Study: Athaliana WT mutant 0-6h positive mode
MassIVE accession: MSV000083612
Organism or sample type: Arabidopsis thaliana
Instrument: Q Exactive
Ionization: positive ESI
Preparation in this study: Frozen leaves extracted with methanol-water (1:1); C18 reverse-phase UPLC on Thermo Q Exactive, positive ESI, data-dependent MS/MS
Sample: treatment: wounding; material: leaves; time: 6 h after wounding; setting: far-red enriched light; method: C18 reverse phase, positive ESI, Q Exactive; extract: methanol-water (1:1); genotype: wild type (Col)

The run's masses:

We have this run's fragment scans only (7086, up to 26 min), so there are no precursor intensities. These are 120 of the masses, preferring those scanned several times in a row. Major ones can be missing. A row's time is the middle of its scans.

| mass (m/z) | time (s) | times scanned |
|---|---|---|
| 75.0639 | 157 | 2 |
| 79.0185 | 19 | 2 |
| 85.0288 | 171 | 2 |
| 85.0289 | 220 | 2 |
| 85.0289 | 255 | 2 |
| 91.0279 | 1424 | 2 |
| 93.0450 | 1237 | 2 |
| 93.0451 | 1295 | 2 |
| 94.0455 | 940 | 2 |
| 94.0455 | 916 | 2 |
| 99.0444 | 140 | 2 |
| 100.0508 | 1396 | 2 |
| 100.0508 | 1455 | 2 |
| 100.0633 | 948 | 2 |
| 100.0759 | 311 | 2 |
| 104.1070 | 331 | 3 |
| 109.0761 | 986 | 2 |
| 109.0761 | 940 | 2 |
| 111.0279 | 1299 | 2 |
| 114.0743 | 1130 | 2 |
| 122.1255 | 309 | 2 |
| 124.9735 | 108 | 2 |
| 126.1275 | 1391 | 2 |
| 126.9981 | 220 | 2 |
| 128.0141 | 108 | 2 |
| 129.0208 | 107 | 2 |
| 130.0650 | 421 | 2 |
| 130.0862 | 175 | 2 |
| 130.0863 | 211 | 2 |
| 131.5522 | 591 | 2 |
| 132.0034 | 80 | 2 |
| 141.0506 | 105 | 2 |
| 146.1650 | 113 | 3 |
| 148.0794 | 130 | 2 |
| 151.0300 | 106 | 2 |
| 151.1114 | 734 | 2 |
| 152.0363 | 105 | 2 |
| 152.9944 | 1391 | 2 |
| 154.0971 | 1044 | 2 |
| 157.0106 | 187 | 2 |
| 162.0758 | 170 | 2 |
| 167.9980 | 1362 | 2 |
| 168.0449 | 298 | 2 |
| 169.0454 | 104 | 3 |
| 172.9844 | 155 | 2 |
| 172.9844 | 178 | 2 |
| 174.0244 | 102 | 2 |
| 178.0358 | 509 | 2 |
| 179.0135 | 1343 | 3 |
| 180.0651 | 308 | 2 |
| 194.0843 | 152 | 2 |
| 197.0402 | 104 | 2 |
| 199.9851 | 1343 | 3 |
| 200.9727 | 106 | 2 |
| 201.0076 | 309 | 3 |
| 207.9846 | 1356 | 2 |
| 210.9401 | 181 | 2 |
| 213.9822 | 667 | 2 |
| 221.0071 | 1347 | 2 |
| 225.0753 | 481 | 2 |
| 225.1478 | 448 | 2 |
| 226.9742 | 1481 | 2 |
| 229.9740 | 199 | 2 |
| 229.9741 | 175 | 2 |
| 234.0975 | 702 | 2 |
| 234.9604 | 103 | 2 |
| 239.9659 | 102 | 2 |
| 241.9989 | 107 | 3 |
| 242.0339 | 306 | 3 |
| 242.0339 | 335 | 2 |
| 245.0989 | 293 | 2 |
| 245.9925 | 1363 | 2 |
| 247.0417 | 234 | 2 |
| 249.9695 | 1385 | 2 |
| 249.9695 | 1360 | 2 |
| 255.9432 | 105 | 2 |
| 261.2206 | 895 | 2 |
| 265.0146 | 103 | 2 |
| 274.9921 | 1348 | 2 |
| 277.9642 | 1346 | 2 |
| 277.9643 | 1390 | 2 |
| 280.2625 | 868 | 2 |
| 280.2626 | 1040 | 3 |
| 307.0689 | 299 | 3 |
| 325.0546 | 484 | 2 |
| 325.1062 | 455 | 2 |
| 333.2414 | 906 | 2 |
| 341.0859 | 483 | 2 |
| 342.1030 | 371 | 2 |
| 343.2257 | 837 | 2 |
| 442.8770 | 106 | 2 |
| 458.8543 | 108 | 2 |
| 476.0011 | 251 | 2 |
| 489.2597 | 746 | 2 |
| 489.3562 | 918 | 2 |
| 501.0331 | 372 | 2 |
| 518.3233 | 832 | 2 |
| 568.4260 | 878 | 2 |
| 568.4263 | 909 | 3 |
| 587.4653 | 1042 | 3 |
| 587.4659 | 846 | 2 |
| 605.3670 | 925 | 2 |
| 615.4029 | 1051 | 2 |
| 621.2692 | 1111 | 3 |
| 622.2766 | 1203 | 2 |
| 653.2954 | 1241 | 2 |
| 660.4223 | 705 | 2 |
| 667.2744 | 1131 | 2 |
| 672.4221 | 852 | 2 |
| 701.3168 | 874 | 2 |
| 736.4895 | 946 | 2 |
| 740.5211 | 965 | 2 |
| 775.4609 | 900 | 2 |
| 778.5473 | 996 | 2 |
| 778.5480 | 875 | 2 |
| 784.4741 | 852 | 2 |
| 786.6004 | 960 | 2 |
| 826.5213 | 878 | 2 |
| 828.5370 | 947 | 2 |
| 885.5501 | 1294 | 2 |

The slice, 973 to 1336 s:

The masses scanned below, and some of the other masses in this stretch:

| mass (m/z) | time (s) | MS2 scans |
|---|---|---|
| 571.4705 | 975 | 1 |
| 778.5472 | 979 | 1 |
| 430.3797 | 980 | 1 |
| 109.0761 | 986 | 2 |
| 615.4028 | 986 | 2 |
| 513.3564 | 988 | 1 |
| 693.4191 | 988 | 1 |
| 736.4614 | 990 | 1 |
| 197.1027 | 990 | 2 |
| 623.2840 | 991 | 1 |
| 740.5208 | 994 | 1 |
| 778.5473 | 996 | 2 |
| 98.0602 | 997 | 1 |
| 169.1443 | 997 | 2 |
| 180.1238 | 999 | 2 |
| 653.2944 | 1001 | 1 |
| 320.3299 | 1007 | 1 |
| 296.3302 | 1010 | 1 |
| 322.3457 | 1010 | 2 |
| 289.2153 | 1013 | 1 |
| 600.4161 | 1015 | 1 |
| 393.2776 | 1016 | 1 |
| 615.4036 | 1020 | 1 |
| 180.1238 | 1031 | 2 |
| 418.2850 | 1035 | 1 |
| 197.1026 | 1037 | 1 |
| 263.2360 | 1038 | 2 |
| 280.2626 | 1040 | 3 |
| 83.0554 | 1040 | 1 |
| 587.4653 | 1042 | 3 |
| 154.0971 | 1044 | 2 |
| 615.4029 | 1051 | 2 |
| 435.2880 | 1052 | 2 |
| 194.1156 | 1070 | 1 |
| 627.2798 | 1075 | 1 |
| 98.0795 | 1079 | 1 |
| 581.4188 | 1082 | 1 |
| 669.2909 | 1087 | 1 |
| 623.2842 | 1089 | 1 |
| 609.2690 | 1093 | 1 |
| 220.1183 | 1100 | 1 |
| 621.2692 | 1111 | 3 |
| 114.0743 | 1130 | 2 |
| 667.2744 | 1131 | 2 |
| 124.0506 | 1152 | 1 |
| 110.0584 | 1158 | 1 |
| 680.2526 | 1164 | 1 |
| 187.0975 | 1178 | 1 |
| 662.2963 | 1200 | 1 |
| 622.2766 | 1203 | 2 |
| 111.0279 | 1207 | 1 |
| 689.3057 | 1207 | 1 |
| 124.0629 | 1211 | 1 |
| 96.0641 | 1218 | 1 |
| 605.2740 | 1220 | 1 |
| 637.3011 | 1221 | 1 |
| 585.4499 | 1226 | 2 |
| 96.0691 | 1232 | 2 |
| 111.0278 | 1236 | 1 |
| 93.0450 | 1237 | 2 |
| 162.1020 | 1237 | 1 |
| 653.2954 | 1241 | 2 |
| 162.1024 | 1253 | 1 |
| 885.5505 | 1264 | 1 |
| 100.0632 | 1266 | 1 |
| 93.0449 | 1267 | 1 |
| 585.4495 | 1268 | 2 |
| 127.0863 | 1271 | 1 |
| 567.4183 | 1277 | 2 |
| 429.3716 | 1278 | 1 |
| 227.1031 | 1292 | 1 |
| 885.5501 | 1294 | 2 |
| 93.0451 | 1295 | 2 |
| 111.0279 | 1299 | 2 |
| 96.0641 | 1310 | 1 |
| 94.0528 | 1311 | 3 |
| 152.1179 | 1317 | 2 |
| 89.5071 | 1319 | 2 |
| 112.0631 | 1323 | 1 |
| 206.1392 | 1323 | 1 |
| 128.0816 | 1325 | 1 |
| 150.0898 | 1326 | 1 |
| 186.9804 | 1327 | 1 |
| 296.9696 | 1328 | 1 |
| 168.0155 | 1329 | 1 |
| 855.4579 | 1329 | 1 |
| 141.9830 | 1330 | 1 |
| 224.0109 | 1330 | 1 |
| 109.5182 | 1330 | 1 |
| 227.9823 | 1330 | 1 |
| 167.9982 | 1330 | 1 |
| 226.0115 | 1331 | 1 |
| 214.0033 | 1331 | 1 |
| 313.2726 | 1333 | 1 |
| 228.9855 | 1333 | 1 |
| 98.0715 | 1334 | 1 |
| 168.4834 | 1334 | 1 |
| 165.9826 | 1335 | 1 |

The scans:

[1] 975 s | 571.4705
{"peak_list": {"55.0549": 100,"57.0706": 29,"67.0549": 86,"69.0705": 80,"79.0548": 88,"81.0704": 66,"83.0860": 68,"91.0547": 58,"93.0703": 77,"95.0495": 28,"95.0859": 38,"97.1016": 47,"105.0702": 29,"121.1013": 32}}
Composition C37H63O4+; not identified further. Estimated probability 0.99. Likely class: Glycerolipids.
Peak assignments:
m/z 121.1013 C9H13+
m/z 105.0702 C8H9+
m/z 97.1016 C7H13+
m/z 95.0859 C7H11+
m/z 95.0495 C6H7O+
m/z 93.0703 C7H9+
m/z 91.0547 C7H7+
m/z 83.0860 C6H11+
m/z 81.0704 C6H9+
m/z 79.0548 C6H7+
m/z 69.0705 C5H9+
m/z 67.0549 C5H7+
m/z 57.0706 C4H9+
m/z 55.0549 C4H7+

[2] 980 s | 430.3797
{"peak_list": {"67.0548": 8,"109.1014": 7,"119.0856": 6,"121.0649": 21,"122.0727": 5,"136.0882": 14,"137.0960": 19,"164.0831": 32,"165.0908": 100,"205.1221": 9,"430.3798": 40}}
Small ions: 119.0856 C9H11+, 109.1014 C8H13+, 67.0548 C5H7+. No confident formula. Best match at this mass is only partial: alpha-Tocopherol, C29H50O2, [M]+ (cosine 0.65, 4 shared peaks).

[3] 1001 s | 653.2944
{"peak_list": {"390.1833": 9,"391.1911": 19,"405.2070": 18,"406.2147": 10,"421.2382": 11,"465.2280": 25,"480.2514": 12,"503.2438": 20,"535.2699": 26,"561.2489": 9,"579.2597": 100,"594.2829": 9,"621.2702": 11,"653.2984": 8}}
Ion C37H41N4O7+, likely [M+H]+ of C37H40N4O7; structure open. Estimated probability 0.76.
Structure candidates for C37H40N4O7 [M+H]+, most likely first:
0.07 C=Cc1c2[nH]c(c1C)C=C1N=C(C(=C(O)C(=O)OC)C3=NC(=CC4=NC(=C2)C(C)=C4CC)C(C)=C3C(=O)OC)C(CCC(=O)OC)C1C
0.04 C=Cc1c(C)c2cc3nc(c4c5nc(cc6[nH]c(cc1[nH]2)c(C)c6CC)C(C)=C5C(=O)OC4(OC)C(=O)OC)C(CCC(=O)OC)C3C
0.89 other
Peak assignments:
m/z 653.2984 C37H41N4O7+ (precursor)
m/z 621.2702 C36H37N4O6+ (CH4O lost)
m/z 579.2597 C34H35N4O5+ (C3H6O2 lost)
m/z 480.2514 C27H34N3O5+ (C10H7NO2 lost)
m/z 406.2147 C24H28N3O3+
m/z 390.1833 C23H24N3O3+

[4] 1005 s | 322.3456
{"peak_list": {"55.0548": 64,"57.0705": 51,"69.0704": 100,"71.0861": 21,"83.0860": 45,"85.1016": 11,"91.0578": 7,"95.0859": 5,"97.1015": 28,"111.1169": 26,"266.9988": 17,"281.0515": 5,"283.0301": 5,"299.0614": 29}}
Composition C22H44N+; not identified further. Estimated probability 0.99.
Peak assignments:
m/z 111.1169 C8H15+
m/z 97.1015 C7H13+
m/z 95.0859 C7H11+
m/z 85.1016 C6H13+
m/z 83.0860 C6H11+
m/z 71.0861 C5H11+
m/z 69.0704 C5H9+
m/z 57.0705 C4H9+
m/z 55.0548 C4H7+

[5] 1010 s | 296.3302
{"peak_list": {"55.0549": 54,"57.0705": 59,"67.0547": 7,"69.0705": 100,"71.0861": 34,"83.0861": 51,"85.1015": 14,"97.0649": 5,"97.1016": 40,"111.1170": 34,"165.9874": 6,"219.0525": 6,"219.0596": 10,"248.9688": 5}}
Composition C20H42N+; not identified further. Estimated probability 1.00.
Peak assignments:
m/z 111.1170 C8H15+ (C12H27N lost)
m/z 97.1016 C7H13+ (C13H29N lost)
m/z 85.1015 C6H13+
m/z 83.0861 C6H11+
m/z 71.0861 C5H11+
m/z 69.0705 C5H9+
m/z 67.0547 C5H7+
m/z 57.0705 C4H9+
m/z 55.0549 C4H7+

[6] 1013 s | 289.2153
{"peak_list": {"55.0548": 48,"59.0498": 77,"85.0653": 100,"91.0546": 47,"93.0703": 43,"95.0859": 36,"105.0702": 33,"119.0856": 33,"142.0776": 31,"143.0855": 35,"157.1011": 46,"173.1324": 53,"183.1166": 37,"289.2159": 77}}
Composition C19H29O2+; not identified further. Estimated probability 1.00.
Peak assignments:
m/z 289.2159 C19H29O2+ (precursor)
m/z 173.1324 C13H17+ (C6H12O2 lost)
m/z 157.1011 C12H13+ (C7H16O2 lost)
m/z 143.0855 C11H11+ (C8H18O2 lost)
m/z 142.0776 C11H10+•
m/z 119.0856 C9H11+ (C10H18O2 lost)
m/z 105.0702 C8H9+ (C11H20O2 lost)
m/z 95.0859 C7H11+ (C12H18O2 lost)
m/z 93.0703 C7H9+ (C12H20O2 lost)
m/z 91.0546 C7H7+ (C12H22O2 lost)
m/z 85.0653 C5H9O+
m/z 59.0498 C3H7O+
m/z 55.0548 C4H7+

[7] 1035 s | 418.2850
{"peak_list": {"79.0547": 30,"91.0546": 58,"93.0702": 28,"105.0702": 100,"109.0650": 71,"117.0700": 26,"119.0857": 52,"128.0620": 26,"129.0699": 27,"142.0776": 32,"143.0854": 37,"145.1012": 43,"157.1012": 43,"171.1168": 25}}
Small ions: 171.1168 C13H15+, 157.1012 C12H13+, 145.1012 C11H13+, 143.0854 C11H11+, 129.0699 C10H9+, 119.0857 C9H11+, 117.0700 C9H9+, 109.0650 C7H9O+, 105.0702 C8H9+, 93.0702 C7H9+, 91.0546 C7H7+, 79.0547 C6H7+. No confident formula. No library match.

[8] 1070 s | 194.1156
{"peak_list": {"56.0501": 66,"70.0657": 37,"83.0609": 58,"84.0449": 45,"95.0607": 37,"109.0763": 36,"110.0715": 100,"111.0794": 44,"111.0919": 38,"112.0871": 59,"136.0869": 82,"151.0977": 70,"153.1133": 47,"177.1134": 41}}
Small ions: 153.1133 C7H13N4+, 136.0869 C7H10N3+, 84.0449 C4H6NO+, 70.0657 C4H8N+, 56.0501 C3H6N+. No confident formula. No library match.

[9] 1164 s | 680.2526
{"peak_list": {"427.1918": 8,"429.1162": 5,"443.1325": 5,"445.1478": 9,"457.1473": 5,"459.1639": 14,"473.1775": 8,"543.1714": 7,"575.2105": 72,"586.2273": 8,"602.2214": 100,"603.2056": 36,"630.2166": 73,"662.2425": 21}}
Candidate ion formulas, none certain: C33H40F2NO12+, score 0.47. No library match.

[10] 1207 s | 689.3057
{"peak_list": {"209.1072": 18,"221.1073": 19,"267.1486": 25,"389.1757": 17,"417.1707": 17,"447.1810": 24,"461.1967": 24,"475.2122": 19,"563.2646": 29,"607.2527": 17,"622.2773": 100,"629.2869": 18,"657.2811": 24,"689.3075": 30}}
Precursor loses CH4O to 657.2811, C2H4O2 to 629.2869. No confident formula. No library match.

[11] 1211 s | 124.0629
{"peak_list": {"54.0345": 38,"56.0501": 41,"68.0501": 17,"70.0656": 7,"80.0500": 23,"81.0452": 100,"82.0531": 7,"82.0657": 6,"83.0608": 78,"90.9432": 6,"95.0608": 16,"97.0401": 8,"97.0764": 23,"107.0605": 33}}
Small ions: 107.0605 C6H7N2+, 97.0401 C4H5N2O+, 95.0608 C5H7N2+, 83.0608 C4H7N2+, 82.0657 C5H8N+, 81.0452 C4H5N2+, 80.0500 C5H6N+, 70.0656 C4H8N+, 68.0501 C4H6N+, 56.0501 C3H6N+, 54.0345 C3H4N+. No confident formula. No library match.

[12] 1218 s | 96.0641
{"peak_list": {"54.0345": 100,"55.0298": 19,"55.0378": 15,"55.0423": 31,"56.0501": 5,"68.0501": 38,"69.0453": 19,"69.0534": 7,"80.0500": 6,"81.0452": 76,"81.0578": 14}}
No confident formula. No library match.

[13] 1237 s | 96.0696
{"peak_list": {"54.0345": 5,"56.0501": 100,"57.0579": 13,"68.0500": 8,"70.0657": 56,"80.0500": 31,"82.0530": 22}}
Small ions: 80.0500 C5H6N+, 68.0500 C4H6N+, 56.0501 C3H6N+, 54.0345 C3H4N+. No confident formula. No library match.

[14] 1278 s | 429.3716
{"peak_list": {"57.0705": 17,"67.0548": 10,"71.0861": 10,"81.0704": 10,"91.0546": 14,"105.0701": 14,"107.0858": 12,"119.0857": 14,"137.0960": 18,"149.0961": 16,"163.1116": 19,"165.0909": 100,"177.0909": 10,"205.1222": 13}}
Best ion formula, uncertain: C29H49O2+. A better scan would help confirm this. Estimated probability 0.78.
Peak assignments:
m/z 205.1222 C13H17O2+
m/z 177.0909 C11H13O2+
m/z 165.0909 C10H13O2+
m/z 163.1116 C11H15O+
m/z 149.0961 C10H13O+
m/z 137.0960 C9H13O+
m/z 119.0857 C9H11+
m/z 107.0858 C8H11+
m/z 105.0701 C8H9+
m/z 91.0546 C7H7+
m/z 81.0704 C6H9+
m/z 71.0861 C5H11+
m/z 67.0548 C5H7+
m/z 57.0705 C4H9+

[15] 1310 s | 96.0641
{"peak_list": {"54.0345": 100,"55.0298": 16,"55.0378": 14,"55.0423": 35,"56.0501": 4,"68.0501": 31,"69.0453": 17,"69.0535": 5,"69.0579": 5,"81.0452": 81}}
Best ion formula, uncertain: C5H7N2+. What was isolated is the M+1 isotope of that ion. Estimated probability 0.75.

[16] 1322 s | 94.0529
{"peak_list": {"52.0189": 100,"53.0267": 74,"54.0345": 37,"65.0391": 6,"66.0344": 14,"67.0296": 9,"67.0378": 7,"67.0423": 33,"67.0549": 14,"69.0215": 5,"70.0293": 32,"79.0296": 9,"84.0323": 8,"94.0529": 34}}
Precursor loses HCN to 67.0423. Small ions: 79.0296 C4H3N2+, 67.0296 C3H3N2+, 66.0344 C4H4N+, 65.0391 C5H5+, 54.0345 C3H4N+, 52.0189 C3H2N+. No confident formula. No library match.

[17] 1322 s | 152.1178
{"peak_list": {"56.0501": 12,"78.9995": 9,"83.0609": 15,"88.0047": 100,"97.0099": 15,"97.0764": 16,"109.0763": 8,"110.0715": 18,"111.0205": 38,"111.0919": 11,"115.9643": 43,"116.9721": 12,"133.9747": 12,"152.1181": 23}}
Best ion formula, uncertain: C8H14N3+. Much of the strong signal is not assigned to this ion.

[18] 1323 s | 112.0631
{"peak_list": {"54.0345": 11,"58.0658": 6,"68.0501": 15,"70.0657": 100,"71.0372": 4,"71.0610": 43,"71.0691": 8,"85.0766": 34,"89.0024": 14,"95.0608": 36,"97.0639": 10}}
Small ions: 95.0608 C5H7N2+, 71.0610 C3H7N2+, 70.0657 C4H8N+, 68.0501 C4H6N+, 58.0658 C3H8N+, 54.0345 C3H4N+. No confident formula. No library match.

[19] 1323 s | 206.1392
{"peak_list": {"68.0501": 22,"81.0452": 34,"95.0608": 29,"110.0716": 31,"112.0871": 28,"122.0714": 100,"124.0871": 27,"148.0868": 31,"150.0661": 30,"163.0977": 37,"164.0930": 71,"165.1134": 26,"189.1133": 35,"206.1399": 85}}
Best ion formula, uncertain: C10H16N5+. Estimated probability 0.81.
Peak assignments:
m/z 206.1399 C10H16N5+ (precursor)
m/z 189.1133 C10H13N4+ (NH3 lost)
m/z 165.1134 C8H13N4+ (C2H3N lost)
m/z 164.0930 C7H10N5+ (C3H6 lost)
m/z 163.0977 C8H11N4+ (C2H5N lost)
m/z 148.0868 C8H10N3+ (C2H6N2 lost)
m/z 124.0871 C6H10N3+ (C4H6N2 lost)
m/z 122.0714 C6H8N3+ (C4H8N2 lost)
m/z 112.0871 C5H10N3+ (C5H6N2 lost)
m/z 110.0716 C5H8N3+ (C5H8N2 lost)
m/z 95.0608 C5H7N2+ (C5H9N3 lost)
m/z 81.0452 C4H5N2+ (C6H11N3 lost)
m/z 68.0501 C4H6N+ (C6H10N4 lost)

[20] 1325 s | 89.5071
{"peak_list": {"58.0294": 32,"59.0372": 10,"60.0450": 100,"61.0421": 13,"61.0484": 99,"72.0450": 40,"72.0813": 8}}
No confident formula. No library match.

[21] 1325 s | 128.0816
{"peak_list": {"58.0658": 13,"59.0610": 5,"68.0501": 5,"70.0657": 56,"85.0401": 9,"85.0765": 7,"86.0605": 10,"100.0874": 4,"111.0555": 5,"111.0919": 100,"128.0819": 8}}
Best ion formula, uncertain: C5H10N3O+. Much of the strong signal is not assigned to this ion.

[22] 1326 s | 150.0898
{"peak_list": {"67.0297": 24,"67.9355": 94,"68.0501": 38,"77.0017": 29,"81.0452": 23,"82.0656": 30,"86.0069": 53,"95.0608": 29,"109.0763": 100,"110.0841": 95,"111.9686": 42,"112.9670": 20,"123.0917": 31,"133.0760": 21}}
Small ions: 109.0763 C6H9N2+, 95.0608 C5H7N2+, 82.0656 C5H8N+, 81.0452 C4H5N2+, 68.0501 C4H6N+. No confident formula. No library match.

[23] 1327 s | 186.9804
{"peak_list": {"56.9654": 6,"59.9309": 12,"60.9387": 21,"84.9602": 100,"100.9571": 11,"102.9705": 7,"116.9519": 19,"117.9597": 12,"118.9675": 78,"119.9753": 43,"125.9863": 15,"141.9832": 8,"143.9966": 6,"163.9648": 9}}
Reads as inorganic or metal-containing ion. Estimated probability 0.80.

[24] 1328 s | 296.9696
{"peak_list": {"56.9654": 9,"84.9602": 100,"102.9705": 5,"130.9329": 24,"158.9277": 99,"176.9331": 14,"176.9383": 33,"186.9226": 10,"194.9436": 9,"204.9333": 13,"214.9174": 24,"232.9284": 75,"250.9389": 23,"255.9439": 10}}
Reads as inorganic or metal-containing ion. Estimated probability 0.80.

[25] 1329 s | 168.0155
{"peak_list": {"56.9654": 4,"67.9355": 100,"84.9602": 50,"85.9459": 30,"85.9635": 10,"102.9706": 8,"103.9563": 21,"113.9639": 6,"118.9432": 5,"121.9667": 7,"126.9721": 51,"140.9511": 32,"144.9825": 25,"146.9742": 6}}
Reads as inorganic or metal-containing ion. Estimated probability 0.80.

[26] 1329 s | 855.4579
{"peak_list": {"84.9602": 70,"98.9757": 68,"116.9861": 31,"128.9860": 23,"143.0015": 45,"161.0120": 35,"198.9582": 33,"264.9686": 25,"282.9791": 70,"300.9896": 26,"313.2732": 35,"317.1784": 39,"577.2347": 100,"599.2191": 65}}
No confident formula. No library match.

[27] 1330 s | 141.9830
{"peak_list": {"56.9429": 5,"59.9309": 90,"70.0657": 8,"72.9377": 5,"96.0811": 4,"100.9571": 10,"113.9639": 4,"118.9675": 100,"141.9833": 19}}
Reads as inorganic or metal-containing ion. A better scan would help confirm this. Estimated probability 0.78.

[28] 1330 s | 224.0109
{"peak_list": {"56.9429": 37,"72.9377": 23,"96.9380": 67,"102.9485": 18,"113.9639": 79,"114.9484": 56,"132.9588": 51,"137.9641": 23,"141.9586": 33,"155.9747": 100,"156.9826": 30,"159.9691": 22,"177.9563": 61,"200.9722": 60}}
Reads as inorganic or metal-containing ion. Estimated probability 0.80.

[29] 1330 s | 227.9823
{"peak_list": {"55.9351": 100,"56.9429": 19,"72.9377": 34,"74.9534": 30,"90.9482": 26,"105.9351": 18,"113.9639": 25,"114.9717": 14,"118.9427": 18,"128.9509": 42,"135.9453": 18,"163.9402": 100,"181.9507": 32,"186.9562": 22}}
Reads as inorganic or metal-containing ion. Estimated probability 0.80.

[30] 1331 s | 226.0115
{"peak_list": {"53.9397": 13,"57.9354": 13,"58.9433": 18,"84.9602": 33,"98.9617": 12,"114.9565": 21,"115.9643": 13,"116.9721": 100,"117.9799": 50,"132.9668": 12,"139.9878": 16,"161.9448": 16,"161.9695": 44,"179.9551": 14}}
Reads as inorganic or metal-containing ion. Estimated probability 0.80.

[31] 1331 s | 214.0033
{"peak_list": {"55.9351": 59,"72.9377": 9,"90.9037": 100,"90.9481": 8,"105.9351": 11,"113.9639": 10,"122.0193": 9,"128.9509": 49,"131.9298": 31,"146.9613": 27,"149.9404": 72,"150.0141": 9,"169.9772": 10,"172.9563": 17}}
Reads as inorganic or metal-containing ion. Estimated probability 0.80.

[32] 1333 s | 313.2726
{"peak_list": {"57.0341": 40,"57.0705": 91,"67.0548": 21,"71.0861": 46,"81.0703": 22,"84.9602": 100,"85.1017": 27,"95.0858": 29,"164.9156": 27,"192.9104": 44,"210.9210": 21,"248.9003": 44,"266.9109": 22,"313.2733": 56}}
Composition C19H37O3+; not identified further.

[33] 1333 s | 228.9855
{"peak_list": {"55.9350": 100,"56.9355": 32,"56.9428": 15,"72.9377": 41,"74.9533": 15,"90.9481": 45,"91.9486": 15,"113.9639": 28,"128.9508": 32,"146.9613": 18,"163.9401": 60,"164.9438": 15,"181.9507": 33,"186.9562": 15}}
Reads as inorganic or metal-containing ion. Estimated probability 0.80.

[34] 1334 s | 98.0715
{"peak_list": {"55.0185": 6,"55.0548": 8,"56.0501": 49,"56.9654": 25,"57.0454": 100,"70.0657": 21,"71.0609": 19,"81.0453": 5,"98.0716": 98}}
Best ion formula, uncertain: C4H8N3+. Estimated probability 0.90.
Peak assignments:
m/z 98.0716 C4H8N3+ (precursor)
m/z 81.0453 C4H5N2+ (NH3 lost)
m/z 71.0609 C3H7N2+ (HCN lost)
m/z 57.0454 C2H5N2+ (C2H3N lost)
m/z 56.0501 C3H6N+ (CH2N2 lost)

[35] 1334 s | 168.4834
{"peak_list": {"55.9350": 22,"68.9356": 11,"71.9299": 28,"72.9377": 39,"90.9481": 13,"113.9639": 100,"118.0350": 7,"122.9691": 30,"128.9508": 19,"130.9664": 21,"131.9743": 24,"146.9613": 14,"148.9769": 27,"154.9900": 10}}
Reads as inorganic or metal-containing ion. Estimated probability 0.80.

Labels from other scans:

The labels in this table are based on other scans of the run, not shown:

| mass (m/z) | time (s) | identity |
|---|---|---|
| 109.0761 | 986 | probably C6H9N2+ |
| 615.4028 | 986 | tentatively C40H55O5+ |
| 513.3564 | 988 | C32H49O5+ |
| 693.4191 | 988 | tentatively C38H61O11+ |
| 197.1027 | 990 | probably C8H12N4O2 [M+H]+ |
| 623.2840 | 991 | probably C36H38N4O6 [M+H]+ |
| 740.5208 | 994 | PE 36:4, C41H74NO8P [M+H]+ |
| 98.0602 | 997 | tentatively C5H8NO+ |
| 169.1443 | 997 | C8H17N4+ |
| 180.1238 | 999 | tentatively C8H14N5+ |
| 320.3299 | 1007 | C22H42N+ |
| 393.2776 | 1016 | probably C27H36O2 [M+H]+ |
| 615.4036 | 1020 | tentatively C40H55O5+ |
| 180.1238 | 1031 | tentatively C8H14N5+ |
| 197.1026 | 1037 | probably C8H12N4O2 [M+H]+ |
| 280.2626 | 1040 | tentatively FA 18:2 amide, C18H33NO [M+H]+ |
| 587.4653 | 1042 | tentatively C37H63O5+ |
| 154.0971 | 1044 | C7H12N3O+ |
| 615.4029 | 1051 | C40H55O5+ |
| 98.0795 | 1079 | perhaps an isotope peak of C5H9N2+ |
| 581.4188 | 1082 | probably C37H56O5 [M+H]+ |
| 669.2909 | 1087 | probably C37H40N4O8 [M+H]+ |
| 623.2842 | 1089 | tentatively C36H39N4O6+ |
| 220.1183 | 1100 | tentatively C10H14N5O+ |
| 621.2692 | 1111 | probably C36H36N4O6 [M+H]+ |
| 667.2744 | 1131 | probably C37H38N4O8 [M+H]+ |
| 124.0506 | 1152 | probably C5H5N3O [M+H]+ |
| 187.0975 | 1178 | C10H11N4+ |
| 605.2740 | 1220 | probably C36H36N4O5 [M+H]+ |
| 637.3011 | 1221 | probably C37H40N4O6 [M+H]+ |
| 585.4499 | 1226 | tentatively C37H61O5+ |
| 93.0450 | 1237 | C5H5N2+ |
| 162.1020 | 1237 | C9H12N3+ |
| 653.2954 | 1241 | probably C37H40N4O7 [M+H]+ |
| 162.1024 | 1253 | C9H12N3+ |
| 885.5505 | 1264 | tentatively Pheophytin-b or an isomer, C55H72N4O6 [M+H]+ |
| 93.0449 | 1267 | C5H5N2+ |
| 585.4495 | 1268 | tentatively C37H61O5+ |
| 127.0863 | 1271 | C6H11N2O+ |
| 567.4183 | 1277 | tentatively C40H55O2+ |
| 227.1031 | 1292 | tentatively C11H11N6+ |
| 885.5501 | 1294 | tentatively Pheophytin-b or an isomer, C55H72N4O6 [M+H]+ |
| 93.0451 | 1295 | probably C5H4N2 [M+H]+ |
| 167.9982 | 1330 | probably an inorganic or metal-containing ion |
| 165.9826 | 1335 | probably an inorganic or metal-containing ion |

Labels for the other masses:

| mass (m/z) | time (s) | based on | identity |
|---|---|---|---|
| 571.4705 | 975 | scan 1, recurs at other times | C37H63O4+ (perhaps background, or a peak's tail) |
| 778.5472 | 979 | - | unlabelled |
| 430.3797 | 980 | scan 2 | unlabelled |
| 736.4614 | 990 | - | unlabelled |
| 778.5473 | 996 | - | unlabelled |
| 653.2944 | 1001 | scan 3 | probably C37H40N4O7 [M+H]+ |
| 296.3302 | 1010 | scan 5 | C20H42N+ |
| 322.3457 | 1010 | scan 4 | C22H44N+ |
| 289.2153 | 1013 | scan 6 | C19H29O2+ |
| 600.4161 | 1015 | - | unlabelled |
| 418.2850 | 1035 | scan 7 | unlabelled |
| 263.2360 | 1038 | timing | probably [M+H-NH3]+ of the molecule that gives 280.2626 (tentatively FA 18:2 amide) |
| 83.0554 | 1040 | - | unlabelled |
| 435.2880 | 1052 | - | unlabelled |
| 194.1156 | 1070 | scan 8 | unlabelled |
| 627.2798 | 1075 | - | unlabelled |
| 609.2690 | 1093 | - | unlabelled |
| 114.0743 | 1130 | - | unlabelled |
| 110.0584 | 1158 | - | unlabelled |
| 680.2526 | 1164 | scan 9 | unlabelled |
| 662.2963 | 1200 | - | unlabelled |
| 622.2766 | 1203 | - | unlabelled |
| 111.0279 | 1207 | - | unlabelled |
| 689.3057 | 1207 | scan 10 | unlabelled |
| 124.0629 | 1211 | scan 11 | unlabelled |
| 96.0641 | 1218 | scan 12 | unlabelled |
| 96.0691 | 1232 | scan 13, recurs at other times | unlabelled (perhaps background, or a peak's tail) |
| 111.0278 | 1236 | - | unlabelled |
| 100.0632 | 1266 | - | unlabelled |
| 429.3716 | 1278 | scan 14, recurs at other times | tentatively C29H49O2+ (perhaps background, or a peak's tail) |
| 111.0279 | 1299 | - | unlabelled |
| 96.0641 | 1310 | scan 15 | perhaps an isotope peak of C5H7N2+ |
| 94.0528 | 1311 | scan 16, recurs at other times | unlabelled (perhaps background, or a peak's tail) |
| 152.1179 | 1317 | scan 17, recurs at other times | tentatively C8H14N3+ (the spectrum may be mixed) (perhaps background, or a peak's tail) |
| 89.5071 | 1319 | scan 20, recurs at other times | unlabelled (perhaps background, or a peak's tail) |
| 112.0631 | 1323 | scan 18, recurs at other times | unlabelled (perhaps background, or a peak's tail) |
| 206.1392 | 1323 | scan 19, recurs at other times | tentatively C10H16N5+ (perhaps background, or a peak's tail) |
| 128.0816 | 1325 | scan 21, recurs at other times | tentatively C5H10N3O+ (the spectrum may be mixed) (perhaps background, or a peak's tail) |
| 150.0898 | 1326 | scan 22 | unlabelled |
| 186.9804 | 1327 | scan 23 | probably an inorganic or metal-containing ion |
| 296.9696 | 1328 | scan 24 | probably an inorganic or metal-containing ion |
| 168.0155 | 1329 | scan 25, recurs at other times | probably an inorganic or metal-containing ion (perhaps background, or a peak's tail) |
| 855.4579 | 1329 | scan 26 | unlabelled |
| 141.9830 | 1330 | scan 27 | probably an inorganic or metal-containing ion |
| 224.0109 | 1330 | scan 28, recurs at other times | probably an inorganic or metal-containing ion (perhaps background, or a peak's tail) |
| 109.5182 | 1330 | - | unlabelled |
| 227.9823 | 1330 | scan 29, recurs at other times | probably an inorganic or metal-containing ion (perhaps background, or a peak's tail) |
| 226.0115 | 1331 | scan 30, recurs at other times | probably an inorganic or metal-containing ion (perhaps background, or a peak's tail) |
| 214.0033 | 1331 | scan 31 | probably an inorganic or metal-containing ion |
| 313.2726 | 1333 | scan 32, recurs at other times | probably C19H37O3+ (perhaps background, or a peak's tail) |
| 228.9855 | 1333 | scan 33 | probably an inorganic or metal-containing ion |
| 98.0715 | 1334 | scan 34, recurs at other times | tentatively C4H8N3+ (perhaps background, or a peak's tail) |
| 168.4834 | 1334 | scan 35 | probably an inorganic or metal-containing ion |

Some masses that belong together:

- At 1040 s, 2 masses probably come from one molecule, tentatively FA 18:2 amide (C18H33NO): 280.2626 [M+H]+ and 263.2360 [M+H-NH3]+.